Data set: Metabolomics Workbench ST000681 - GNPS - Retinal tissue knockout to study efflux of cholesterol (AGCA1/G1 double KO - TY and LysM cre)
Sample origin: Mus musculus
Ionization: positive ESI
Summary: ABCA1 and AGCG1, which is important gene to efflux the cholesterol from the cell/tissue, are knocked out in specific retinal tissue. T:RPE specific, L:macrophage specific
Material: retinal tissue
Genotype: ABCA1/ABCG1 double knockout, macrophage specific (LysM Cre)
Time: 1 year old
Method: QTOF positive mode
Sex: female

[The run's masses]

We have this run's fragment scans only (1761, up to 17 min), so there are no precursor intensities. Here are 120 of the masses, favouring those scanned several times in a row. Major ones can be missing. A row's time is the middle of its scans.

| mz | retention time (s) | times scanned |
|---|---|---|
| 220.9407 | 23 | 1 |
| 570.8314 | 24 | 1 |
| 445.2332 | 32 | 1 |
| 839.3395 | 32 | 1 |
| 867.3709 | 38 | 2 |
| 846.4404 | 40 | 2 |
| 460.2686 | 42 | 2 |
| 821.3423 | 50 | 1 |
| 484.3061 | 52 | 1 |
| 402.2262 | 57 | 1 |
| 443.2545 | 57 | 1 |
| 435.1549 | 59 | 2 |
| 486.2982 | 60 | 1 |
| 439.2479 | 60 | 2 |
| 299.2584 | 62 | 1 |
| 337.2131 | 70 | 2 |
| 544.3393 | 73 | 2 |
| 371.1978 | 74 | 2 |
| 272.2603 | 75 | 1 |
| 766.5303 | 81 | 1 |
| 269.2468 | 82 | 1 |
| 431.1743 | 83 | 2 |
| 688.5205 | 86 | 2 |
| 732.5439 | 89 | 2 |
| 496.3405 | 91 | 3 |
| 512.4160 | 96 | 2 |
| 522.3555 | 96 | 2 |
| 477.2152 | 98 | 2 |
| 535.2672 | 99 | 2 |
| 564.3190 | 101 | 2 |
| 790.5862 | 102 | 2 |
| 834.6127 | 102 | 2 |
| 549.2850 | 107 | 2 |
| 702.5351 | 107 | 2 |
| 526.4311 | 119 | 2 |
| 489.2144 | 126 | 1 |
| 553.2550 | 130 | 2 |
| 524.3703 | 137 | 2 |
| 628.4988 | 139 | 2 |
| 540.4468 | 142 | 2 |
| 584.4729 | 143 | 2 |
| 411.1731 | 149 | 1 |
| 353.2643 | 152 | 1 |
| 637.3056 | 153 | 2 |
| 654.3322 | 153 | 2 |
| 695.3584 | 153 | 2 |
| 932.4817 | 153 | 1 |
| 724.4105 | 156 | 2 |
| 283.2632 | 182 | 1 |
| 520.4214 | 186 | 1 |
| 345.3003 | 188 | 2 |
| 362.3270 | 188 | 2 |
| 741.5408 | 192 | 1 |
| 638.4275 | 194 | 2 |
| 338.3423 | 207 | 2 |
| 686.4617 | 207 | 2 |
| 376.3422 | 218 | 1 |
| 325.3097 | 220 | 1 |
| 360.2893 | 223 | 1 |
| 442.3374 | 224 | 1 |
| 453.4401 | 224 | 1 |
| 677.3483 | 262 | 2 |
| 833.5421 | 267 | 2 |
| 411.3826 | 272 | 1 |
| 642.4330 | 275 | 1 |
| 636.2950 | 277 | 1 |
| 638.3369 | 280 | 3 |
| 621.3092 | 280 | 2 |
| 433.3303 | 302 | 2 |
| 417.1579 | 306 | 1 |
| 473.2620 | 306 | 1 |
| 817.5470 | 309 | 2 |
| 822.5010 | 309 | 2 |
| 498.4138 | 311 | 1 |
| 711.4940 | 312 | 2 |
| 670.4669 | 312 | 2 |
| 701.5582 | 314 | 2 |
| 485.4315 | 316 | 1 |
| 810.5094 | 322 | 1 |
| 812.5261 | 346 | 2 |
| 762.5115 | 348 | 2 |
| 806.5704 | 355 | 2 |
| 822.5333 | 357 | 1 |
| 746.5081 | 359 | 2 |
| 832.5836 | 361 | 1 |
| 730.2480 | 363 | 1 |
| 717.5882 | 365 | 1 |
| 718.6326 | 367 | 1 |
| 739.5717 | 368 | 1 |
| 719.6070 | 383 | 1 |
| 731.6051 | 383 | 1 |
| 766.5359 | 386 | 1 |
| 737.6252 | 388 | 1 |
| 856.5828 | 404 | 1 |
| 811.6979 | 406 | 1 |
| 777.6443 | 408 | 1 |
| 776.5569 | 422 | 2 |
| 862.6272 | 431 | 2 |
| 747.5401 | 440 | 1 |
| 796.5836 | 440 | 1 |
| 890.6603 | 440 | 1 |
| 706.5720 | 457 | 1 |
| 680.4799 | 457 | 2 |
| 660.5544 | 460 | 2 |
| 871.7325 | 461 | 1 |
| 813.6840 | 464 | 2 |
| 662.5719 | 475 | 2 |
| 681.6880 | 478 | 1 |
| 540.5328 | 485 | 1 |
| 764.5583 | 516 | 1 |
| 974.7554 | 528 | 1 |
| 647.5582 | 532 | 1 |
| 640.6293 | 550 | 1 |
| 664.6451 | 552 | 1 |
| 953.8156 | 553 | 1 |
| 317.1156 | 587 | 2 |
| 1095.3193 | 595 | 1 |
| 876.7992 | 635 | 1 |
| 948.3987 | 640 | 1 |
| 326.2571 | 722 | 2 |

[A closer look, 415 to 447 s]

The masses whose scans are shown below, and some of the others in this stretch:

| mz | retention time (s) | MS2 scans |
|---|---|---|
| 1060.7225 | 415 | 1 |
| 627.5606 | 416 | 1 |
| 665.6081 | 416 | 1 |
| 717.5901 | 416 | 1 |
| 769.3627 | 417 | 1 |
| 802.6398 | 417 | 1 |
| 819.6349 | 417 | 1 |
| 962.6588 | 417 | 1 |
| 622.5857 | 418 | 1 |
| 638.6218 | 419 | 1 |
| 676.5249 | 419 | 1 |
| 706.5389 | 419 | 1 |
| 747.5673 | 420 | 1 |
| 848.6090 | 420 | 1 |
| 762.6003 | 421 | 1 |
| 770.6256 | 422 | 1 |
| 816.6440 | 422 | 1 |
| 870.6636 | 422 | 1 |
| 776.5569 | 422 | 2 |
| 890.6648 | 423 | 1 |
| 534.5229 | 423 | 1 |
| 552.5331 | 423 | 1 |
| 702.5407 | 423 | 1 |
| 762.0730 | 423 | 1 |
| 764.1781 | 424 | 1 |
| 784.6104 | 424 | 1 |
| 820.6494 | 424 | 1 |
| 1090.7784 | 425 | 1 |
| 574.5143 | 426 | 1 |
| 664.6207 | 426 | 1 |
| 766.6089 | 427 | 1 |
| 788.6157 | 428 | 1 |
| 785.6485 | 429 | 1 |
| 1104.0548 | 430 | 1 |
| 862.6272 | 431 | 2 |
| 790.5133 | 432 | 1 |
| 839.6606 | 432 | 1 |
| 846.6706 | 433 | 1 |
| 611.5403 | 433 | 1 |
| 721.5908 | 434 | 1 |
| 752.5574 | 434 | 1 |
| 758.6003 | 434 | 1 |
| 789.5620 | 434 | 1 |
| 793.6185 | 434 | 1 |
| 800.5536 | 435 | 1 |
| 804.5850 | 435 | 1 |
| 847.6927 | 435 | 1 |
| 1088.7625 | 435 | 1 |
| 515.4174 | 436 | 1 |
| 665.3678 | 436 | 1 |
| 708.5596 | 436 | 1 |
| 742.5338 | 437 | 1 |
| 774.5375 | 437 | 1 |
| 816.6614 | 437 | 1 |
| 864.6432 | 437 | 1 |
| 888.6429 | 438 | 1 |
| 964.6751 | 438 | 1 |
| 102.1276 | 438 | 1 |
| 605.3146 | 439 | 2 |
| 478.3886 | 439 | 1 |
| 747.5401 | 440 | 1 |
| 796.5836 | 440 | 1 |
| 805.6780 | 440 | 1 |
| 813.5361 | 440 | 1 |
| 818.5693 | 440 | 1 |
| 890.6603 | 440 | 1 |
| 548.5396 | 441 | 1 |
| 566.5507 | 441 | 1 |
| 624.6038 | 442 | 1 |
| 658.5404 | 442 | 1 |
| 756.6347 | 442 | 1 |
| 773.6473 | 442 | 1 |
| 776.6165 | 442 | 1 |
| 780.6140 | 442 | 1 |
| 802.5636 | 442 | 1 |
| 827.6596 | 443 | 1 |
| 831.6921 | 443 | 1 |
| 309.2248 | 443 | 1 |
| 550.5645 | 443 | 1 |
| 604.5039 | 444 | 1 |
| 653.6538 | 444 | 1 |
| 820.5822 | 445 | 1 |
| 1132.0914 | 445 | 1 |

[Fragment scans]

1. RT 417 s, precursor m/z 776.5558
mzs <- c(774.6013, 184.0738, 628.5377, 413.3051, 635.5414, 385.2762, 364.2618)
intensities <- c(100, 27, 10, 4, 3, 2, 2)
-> Composition C45H79NO7P+; not identified further. A better scan would help confirm this. Much of the strong signal is not assigned to this ion.

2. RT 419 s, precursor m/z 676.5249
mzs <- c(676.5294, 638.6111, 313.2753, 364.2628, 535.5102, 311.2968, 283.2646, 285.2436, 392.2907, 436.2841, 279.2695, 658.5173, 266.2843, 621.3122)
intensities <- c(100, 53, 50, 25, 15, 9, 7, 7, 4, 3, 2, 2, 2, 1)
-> Composition C37H75NO7P+; not identified further. (p = 0.94). Class: Glycerophospholipids.
Peak formulas, by exact mass: m/z 279.2695 C19H35O+ | m/z 283.2646 C18H35O2+ | m/z 285.2436 C17H33O3+ | m/z 311.2968 C20H39O2+ | m/z 313.2753 C19H37O3+ | m/z 392.2907 C20H43NO4P+ | m/z 436.2841 C21H43NO6P+ | m/z 535.5102 C35H67O3+ | m/z 676.5294 C37H75NO7P+ (precursor)

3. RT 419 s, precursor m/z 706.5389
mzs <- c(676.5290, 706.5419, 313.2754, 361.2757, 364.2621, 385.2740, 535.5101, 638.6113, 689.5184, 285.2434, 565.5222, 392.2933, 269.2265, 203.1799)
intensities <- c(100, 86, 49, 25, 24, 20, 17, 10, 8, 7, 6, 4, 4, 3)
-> Tentative composition C38H77NO8P+. (p = 0.70). Class: Glycerophospholipids.
Peak formulas, by exact mass: m/z 285.2434 C17H33O3+ | m/z 313.2754 C19H37O3+ | m/z 361.2757 C23H37O3+ | m/z 535.5101 C35H67O3+ | m/z 565.5222 C36H69O4+ | m/z 676.5290 C37H75NO7P+ (CH2O lost) | m/z 706.5419 C38H77NO8P+ (precursor)

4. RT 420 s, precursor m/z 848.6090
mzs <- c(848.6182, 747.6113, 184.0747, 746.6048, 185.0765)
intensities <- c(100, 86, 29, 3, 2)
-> Tentative composition C49H87NO8P+. A better scan would help confirm this.

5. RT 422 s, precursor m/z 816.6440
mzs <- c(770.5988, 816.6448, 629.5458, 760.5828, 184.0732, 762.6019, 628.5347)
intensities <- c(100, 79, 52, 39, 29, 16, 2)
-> Tentative composition C46H91NO8P+. A better scan would help confirm this.

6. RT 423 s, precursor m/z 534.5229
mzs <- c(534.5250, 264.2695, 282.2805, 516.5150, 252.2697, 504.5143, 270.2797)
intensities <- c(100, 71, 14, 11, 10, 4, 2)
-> Composition C35H68NO2+; not identified further. (p = 1.00). Class: Sphingolipids.
Peak formulas, by exact mass: m/z 252.2697 C17H34N+ | m/z 264.2695 C18H34N+ | m/z 282.2805 C18H36NO+ | m/z 504.5143 C34H66NO+ (CH2O lost) | m/z 516.5150 C35H66NO+ (H2O lost) | m/z 534.5250 C35H68NO2+ (precursor)

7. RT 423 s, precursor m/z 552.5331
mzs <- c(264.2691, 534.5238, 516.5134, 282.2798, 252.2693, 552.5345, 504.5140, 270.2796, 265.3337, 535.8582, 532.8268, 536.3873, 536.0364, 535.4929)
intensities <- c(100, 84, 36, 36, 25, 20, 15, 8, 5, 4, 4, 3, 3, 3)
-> [M+H]+ of Cer 18:1;O2/17:0, C35H69NO3 (rule-based lipid annotation).
Peak formulas, by exact mass: m/z 252.2693 C17H34N+ | m/z 264.2691 C18H34N+ | m/z 270.2796 C17H36NO+ | m/z 282.2798 C18H36NO+ | m/z 504.5140 C34H66NO+ (CH4O2 lost) | m/z 516.5134 C35H66NO+ (2 H2O lost) | m/z 534.5238 C35H68NO2+ (H2O lost) | m/z 552.5345 C35H70NO3+ (precursor)

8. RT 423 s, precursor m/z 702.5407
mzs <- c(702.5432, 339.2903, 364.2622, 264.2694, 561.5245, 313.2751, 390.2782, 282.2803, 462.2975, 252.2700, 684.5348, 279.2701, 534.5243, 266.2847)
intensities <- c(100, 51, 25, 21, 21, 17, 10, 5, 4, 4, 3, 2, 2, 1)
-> Ion C39H77NO7P+, likely [M+H]+ of C39H76NO7P; structure open. (p = 0.98). Class: Glycerophospholipids.
Peak formulas, by exact mass: m/z 252.2700 C17H34N+ | m/z 264.2694 C18H34N+ | m/z 279.2701 C19H35O+ | m/z 282.2803 C18H36NO+ | m/z 313.2751 C19H37O3+ | m/z 339.2903 C21H39O3+ | m/z 390.2782 C20H41NO4P+ | m/z 462.2975 C23H45NO6P+ | m/z 534.5243 C35H68NO2+ | m/z 561.5245 C37H69O3+ | m/z 684.5348 C39H75NO6P+ (H2O lost) | m/z 702.5432 C39H77NO7P+ (precursor)

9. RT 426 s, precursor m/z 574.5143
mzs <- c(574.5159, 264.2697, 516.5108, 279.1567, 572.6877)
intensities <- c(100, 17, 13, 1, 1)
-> Appears at about the same time as scan 7, and together they fit one molecule, C35H69NO3, as [M+H]+ there and [M+Na]+ here. The ion is then C35H69NNaO3+.
Peak formulas, by exact mass: m/z 264.2697 C18H34N+ | m/z 516.5108 C33H67NNaO+ (C2H2O2 lost) | m/z 574.5159 C35H69NNaO3+ (precursor)

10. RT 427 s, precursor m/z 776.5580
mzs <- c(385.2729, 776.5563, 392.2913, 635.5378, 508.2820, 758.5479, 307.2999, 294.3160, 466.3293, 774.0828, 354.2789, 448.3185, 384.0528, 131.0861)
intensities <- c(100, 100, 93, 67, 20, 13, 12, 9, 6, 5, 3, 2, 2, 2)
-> Tentatively the lipid PE O-40:7 (C45H78NO7P, [M+H]+). (p = 0.51).
Peak formulas, by exact mass: m/z 294.3160 C20H40N+ | m/z 307.2999 C21H39O+ | m/z 392.2913 C20H43NO4P+ | m/z 466.3293 C23H49NO6P+ | m/z 508.2820 C27H43NO6P+ | m/z 758.5479 C45H77NO6P+ (H2O lost) | m/z 776.5563 C45H79NO7P+ (precursor)

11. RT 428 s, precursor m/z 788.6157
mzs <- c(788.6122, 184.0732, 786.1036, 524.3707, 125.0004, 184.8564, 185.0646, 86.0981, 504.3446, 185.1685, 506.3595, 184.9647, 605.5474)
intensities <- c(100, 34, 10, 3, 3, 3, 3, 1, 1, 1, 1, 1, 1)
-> Level 3: PC 36:1 | C44H86NO8P | [M+H]+.
Peak formulas, by exact mass: m/z 125.0004 C2H6O4P+ | m/z 184.0732 C5H15NO4P+ | m/z 524.3707 C26H55NO7P+ | m/z 788.6122 C44H87NO8P+ (precursor)

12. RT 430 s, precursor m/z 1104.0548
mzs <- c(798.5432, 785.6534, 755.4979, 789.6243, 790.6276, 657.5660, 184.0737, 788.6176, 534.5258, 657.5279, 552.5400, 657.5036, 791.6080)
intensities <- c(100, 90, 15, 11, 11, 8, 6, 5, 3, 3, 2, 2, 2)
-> Tentative composition C70H139N2O6+. A better scan would help confirm this. Much of the strong signal is not assigned to this ion.

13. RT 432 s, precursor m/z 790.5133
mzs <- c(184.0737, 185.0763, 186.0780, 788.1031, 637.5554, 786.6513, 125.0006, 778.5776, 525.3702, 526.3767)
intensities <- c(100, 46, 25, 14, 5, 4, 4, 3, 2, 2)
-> Probably PE O-38:5, C43H78NO7P, as [M+K]+. This ion alone may not settle the call. (p = 0.84)

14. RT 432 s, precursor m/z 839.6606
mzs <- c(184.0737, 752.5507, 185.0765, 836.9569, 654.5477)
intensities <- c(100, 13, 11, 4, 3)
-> Ion C48H92N2O7P+, likely [M+NH4]+ of C48H88NO7P; structure open. (p = 0.87).
Peak formulas, by exact mass: m/z 184.0737 C5H15NO4P+

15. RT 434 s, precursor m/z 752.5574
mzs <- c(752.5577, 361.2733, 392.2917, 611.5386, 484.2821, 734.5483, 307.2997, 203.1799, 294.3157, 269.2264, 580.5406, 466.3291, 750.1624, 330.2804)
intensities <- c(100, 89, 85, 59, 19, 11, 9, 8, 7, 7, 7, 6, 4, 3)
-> Comes out with scan 13, and together they fit one molecule, C43H78NO7P, as [M+K]+ there and [M+H]+ here. Lipid PE O-38:5 (C43H78NO7P, [M+H]+); chains and positions are not fixed. (p = 0.98).
Peak formulas, by exact mass: m/z 203.1799 C15H23+ | m/z 269.2264 C20H29+ | m/z 294.3157 C20H40N+ | m/z 307.2997 C21H39O+ | m/z 361.2733 C23H37O3+ | m/z 392.2917 C20H43NO4P+ | m/z 466.3291 C23H49NO6P+ | m/z 484.2821 C25H43NO6P+ | m/z 611.5386 C41H71O3+ | m/z 734.5483 C43H77NO6P+ (H2O lost) | m/z 752.5577 C43H79NO7P+ (precursor)

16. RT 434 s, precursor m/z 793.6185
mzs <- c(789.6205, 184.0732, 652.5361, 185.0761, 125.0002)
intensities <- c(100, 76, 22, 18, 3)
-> Tentative composition C46H86N2O6P+.

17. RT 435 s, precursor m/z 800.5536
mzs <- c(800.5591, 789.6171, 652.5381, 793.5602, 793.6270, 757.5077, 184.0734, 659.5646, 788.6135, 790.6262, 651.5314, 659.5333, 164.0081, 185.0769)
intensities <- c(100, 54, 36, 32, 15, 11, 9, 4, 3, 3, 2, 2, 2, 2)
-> Composition C45H80NNaO7P+; not identified further. This ion alone may not settle the call.

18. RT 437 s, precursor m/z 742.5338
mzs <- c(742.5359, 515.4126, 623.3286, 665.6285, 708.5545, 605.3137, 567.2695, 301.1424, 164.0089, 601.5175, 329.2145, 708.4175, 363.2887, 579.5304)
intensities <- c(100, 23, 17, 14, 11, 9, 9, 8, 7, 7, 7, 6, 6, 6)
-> Tentative composition C39H78NNaO8P+. This ion alone may not settle the call.

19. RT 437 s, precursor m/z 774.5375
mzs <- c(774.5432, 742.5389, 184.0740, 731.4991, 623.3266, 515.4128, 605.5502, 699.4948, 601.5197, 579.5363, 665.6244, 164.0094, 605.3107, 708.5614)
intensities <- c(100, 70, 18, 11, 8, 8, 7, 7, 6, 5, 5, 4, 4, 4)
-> Composition C43H78NNaO7P+; not identified further. This ion alone may not settle the call.

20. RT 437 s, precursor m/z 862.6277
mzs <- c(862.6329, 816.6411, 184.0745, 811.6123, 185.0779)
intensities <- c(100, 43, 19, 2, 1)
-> Tentative composition C50H89NO8P+.

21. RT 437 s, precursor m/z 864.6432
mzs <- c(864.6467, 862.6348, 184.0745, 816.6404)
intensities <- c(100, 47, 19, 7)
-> Tentative composition C50H91NO8P+.

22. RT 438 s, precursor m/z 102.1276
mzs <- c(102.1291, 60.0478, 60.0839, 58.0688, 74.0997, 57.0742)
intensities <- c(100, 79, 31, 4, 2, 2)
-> Tentative composition C6H16N+.

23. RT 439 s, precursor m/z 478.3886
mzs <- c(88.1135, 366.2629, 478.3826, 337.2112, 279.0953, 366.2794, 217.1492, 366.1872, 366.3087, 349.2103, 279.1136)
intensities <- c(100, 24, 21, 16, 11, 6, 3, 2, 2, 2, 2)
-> Tentative composition C29H52NO4+. A better scan would help confirm this.

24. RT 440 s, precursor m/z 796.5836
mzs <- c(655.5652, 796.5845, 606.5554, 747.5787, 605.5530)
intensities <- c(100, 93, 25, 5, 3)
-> Fragments are those of a phosphatidylethanolamine. Mass fits PE 40:4, C45H82NO8P, as [M+H]+.
Peak formulas, by exact mass: m/z 655.5652 C43H75O4+ | m/z 796.5845 C45H83NO8P+ (precursor)

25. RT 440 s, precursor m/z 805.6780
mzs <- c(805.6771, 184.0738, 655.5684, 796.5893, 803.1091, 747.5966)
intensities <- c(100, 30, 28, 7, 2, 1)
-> Tentatively the lipid SM 40:0;O3 (C45H93N2O7P, [M+H]+). (p = 0.59).
Peak formulas, by exact mass: m/z 184.0738 C5H15NO4P+ | m/z 805.6771 C45H94N2O7P+ (precursor)

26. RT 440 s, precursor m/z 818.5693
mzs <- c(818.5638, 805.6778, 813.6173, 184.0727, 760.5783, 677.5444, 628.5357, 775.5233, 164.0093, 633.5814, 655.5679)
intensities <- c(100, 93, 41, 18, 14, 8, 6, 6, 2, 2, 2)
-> Comes out with scan 24, and together they fit one molecule, C45H82NO8P, as [M+H]+ there and [M+Na]+ here. The ion is then C45H82NNaO8P+.

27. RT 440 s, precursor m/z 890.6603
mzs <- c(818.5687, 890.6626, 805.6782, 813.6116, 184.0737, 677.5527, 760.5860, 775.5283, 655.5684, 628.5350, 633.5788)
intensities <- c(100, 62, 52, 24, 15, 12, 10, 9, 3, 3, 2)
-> Tentative composition C52H93NO8P+. (p = 0.65).
Peak formulas, by exact mass: m/z 184.0737 C5H15NO4P+ | m/z 775.5283 C45H76O8P+ | m/z 818.5687 C47H81NO8P+ (C5H12 lost) | m/z 890.6626 C52H93NO8P+ (precursor)

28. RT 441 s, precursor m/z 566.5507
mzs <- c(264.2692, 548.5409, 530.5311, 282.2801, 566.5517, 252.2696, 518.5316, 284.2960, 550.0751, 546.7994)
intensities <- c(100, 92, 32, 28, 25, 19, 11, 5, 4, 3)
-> The fragments point to ceramide: Cer 18:1;O2/18:0, C36H71NO3, [M+H]+.
Peak formulas, by exact mass: m/z 252.2696 C17H34N+ | m/z 264.2692 C18H34N+ | m/z 282.2801 C18H36NO+ | m/z 284.2960 C18H38NO+ | m/z 518.5316 C35H68NO+ (CH4O2 lost) | m/z 530.5311 C36H68NO+ (2 H2O lost) | m/z 548.5409 C36H70NO2+ (H2O lost) | m/z 566.5517 C36H72NO3+ (precursor)

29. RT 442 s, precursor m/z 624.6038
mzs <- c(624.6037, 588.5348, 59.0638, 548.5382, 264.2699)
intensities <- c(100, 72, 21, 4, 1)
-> Likely inorganic or metal-containing ion. (p = 0.80)

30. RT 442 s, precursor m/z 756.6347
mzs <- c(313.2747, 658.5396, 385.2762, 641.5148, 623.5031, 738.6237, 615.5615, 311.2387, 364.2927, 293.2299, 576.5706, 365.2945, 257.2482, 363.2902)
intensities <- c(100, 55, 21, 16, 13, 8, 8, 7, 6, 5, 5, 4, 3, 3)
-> Probably HexCer 38:1;O2, C44H85NO8, as [M+H]+. (p = 0.76).
Peak formulas, by exact mass: m/z 311.2387 C22H31O+ | m/z 313.2747 C19H37O3+ | m/z 385.2762 C25H37O3+ | m/z 576.5706 C38H74NO2+ | m/z 658.5396 C41H72NO5+ | m/z 738.6237 C44H84NO7+ (H2O lost)

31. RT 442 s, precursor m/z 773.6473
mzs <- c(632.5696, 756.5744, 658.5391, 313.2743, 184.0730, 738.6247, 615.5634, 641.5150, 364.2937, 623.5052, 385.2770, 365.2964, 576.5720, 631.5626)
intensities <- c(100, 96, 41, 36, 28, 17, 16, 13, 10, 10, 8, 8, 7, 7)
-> Tentative composition C44H90N2O6P+.

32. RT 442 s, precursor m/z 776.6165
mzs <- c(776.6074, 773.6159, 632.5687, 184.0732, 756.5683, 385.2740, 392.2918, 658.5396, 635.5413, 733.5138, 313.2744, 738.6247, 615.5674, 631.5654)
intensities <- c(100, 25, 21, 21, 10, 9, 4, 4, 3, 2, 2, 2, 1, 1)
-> [M+H]+ of PC 35:0, C43H86NO8P (rule-based lipid annotation).
Peak formulas, by exact mass: m/z 184.0732 C5H15NO4P+ | m/z 313.2744 C19H37O3+ | m/z 392.2918 C20H43NO4P+ | m/z 631.5654 C41H75O4+ | m/z 635.5413 C36H76O6P+ | m/z 658.5396 C41H72NO5+

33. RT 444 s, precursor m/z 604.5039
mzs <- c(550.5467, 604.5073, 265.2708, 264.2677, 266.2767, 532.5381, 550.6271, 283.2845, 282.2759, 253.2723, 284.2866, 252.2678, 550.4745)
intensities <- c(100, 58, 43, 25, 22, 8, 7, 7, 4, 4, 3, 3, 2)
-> Appears at about the same time as scan 28, and the two masses fit one molecule, C36H71NO3, as [M+H]+ there and [M+K]+ here. So this ion is probably C36H71KNO3+.

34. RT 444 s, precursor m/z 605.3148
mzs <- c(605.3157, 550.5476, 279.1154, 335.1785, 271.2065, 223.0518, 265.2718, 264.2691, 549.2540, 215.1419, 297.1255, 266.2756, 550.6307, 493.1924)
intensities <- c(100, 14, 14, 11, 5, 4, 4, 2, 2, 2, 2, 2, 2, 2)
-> Likely Bis (2,4-di-tert-butylphenyl) pentaerythritol diphosphite, CC(C)(C)c1ccc(OP2OCC3(CO2)COP(Oc2ccc(C(C)(C)C)cc2C(C)(C)C)OC3)c(C(C)(C)C)c1 (C33H50O6P2, [M+H]+). (p = 0.74). Class: Benzene and substituted derivatives.
Possible structures for C33H50O6P2 [M+H]+ (probability): Bis (2,4-di-tert-butylphenyl) pentaerythritol diphosphite, CC(C)(C)c1ccc(OP2OCC3(CO2)COP(Oc2ccc(C(C)(C)C)cc2C(C)(C)C)OC3)c(C(C)(C)C)c1: 74% | not listed: 26%
Peak formulas, by exact mass: m/z 223.0518 C11H12O3P+ | m/z 271.2065 C19H27O+ | m/z 279.1154 C15H20O3P+ | m/z 335.1785 C19H28O3P+ | m/z 493.1924 C25H35O6P2+ | m/z 549.2540 C29H43O6P2+ (C4H8 lost) | m/z 605.3157 C33H51O6P2+ (precursor)

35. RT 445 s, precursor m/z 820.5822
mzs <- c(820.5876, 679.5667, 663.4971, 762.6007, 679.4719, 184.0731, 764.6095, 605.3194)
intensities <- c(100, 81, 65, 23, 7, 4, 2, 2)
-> Comes out with scan 32, and the two masses fit one molecule, C43H86NO8P, as [M+H]+ there and [M+2Na-H]+ here. Without that clue: Tentative composition C47H83NO8P+. (p = 0.87). Class: Glycerophospholipids.
Peak formulas, by exact mass: m/z 184.0731 C5H15NO4P+ | m/z 663.4971 C36H72O8P+ | m/z 679.4719 C39H68O7P+ | m/z 679.5667 C45H75O4+ | m/z 820.5876 C47H83NO8P+ (precursor)

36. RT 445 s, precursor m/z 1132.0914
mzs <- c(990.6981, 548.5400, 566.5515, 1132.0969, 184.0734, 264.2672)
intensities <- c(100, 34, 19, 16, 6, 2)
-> Elutes with scan 28, and together they fit one molecule, C36H71NO3, as [M+H]+ there and [2M+H]+ here. So this ion is probably C72H143N2O6+.

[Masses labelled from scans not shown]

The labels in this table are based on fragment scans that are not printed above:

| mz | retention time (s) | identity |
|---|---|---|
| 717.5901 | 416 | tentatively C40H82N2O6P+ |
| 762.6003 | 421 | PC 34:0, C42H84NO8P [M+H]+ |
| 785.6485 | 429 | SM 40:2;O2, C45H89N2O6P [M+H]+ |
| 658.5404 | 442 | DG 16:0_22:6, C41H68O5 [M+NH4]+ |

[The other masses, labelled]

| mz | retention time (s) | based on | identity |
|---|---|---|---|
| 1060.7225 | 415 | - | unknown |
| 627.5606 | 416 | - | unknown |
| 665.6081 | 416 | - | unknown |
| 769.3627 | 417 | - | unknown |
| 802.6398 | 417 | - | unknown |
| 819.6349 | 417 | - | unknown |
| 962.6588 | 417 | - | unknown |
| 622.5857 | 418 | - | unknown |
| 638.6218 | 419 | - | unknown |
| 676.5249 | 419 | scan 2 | C37H75NO7P+ |
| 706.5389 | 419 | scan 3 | tentatively C38H77NO8P+ |
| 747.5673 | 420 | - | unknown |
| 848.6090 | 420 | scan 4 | tentatively C49H87NO8P+ |
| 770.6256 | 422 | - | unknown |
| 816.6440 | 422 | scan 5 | tentatively C46H91NO8P+ |
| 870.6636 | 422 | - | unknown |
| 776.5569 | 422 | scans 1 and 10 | tentatively PE O-40:7, C45H78NO7P [M+H]+ |
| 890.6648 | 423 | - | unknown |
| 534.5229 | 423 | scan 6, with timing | probably [M+H-H2O]+ of the molecule that gives 552.5331 (Cer 18:1;O2/17:0) |
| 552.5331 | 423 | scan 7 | Cer 18:1;O2/17:0, C35H69NO3 [M+H]+ |
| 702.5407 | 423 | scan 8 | probably C39H76NO7P [M+H]+ |
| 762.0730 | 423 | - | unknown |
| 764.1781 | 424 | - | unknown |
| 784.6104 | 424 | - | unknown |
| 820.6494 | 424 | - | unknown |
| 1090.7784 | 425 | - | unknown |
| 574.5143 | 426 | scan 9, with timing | probably [M+Na]+ of the molecule that gives 552.5331 (Cer 18:1;O2/17:0) |
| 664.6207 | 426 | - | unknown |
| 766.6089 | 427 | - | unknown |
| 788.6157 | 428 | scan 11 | PC 36:1, C44H86NO8P [M+H]+ |
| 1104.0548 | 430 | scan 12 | tentatively C70H139N2O6+ (the spectrum may be mixed) |
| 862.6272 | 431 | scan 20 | tentatively C50H89NO8P+ |
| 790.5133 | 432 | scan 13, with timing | probably [M+K]+ of the molecule that gives 752.5574 (PE O-38:5) |
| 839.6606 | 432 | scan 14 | probably C48H88NO7P [M+NH4]+ |
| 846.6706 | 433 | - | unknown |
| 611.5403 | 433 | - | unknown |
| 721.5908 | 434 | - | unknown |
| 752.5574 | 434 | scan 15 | PE O-38:5, C43H78NO7P [M+H]+ |
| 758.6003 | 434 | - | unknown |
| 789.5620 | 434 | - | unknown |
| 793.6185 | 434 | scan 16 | tentatively C46H86N2O6P+ |
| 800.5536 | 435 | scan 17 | probably C45H80NNaO7P+ |
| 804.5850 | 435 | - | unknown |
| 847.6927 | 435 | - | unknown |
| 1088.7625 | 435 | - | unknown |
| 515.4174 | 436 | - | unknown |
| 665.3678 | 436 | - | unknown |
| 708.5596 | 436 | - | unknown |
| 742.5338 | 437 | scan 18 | tentatively C39H78NNaO8P+ |
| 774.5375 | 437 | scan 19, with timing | probably [M+Na]+ of the molecule that gives 752.5574 (PE O-38:5) |
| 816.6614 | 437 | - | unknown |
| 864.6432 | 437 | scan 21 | tentatively C50H91NO8P+ |
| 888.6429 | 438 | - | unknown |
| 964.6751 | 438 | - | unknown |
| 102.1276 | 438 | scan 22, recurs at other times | tentatively C6H16N+ (perhaps background, or a peak's tail) |
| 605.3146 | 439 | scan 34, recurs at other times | likely Bis (2,4-di-tert-butylphenyl) pentaerythritol diphosphite, C33H50O6P2 [M+H]+, usually a lab contaminant (perhaps background, or a peak's tail) |
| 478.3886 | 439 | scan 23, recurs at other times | tentatively C29H52NO4+ (perhaps background, or a peak's tail) |
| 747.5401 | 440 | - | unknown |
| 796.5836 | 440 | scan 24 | PE 40:4, C45H82NO8P [M+H]+ |
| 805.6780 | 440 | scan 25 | tentatively SM 40:0;O3, C45H93N2O7P [M+H]+ |
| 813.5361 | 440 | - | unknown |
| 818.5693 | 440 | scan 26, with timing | probably [M+Na]+ of the molecule that gives 796.5836 (PE 40:4) |
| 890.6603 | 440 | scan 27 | tentatively C52H93NO8P+ |
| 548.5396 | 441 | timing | probably [M+H-H2O]+ of the molecule that gives 566.5507 (Cer 18:1;O2/18:0) |
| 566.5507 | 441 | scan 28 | Cer 18:1;O2/18:0, C36H71NO3 [M+H]+ |
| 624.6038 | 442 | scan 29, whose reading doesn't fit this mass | unknown |
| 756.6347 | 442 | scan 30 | likely HexCer 38:1;O2, C44H85NO8 [M+H]+ |
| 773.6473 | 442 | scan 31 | tentatively C44H90N2O6P+ |
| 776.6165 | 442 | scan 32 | PC 35:0, C43H86NO8P [M+H]+ |
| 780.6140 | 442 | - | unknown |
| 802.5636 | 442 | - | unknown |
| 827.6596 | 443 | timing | probably [M+Na]+ of the molecule that gives 805.6780 (tentatively SM 40:0;O3) |
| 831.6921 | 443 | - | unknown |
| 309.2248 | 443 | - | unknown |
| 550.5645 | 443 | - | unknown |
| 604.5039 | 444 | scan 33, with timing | probably [M+K]+ of the molecule that gives 566.5507 (Cer 18:1;O2/18:0) |
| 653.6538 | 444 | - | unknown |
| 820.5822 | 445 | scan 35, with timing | tentatively C47H83NO8P+, though it may just be [M+2Na-H]+ of the molecule that gives 776.6165 (PC 35:0) |
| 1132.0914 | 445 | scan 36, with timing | probably [2M+H]+ of the molecule that gives 566.5507 (Cer 18:1;O2/18:0) |

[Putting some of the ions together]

- At 423 s, 3 masses probably come from one molecule, Cer 18:1;O2/17:0 (C35H69NO3): 552.5331 [M+H]+, 574.5143 [M+Na]+ and 534.5229 [M+H-H2O]+.
- At 434 s, 3 masses probably come from one molecule, PE O-38:5 (C43H78NO7P): 752.5574 [M+H]+, 774.5375 [M+Na]+ and 790.5133 [M+K]+.
- At 440 s, 2 masses probably come from one molecule, PE 40:4 (C45H82NO8P): 796.5836 [M+H]+ and 818.5693 [M+Na]+.
- At 440 s, 2 masses probably come from one molecule, tentatively SM 40:0;O3 (C45H93N2O7P): 805.6780 [M+H]+ and 827.6596 [M+Na]+.
- At 441 s, 4 masses probably come from one molecule, Cer 18:1;O2/18:0 (C36H71NO3): 566.5507 [M+H]+, 604.5039 [M+K]+, 548.5396 [M+H-H2O]+ and 1132.0914 [2M+H]+.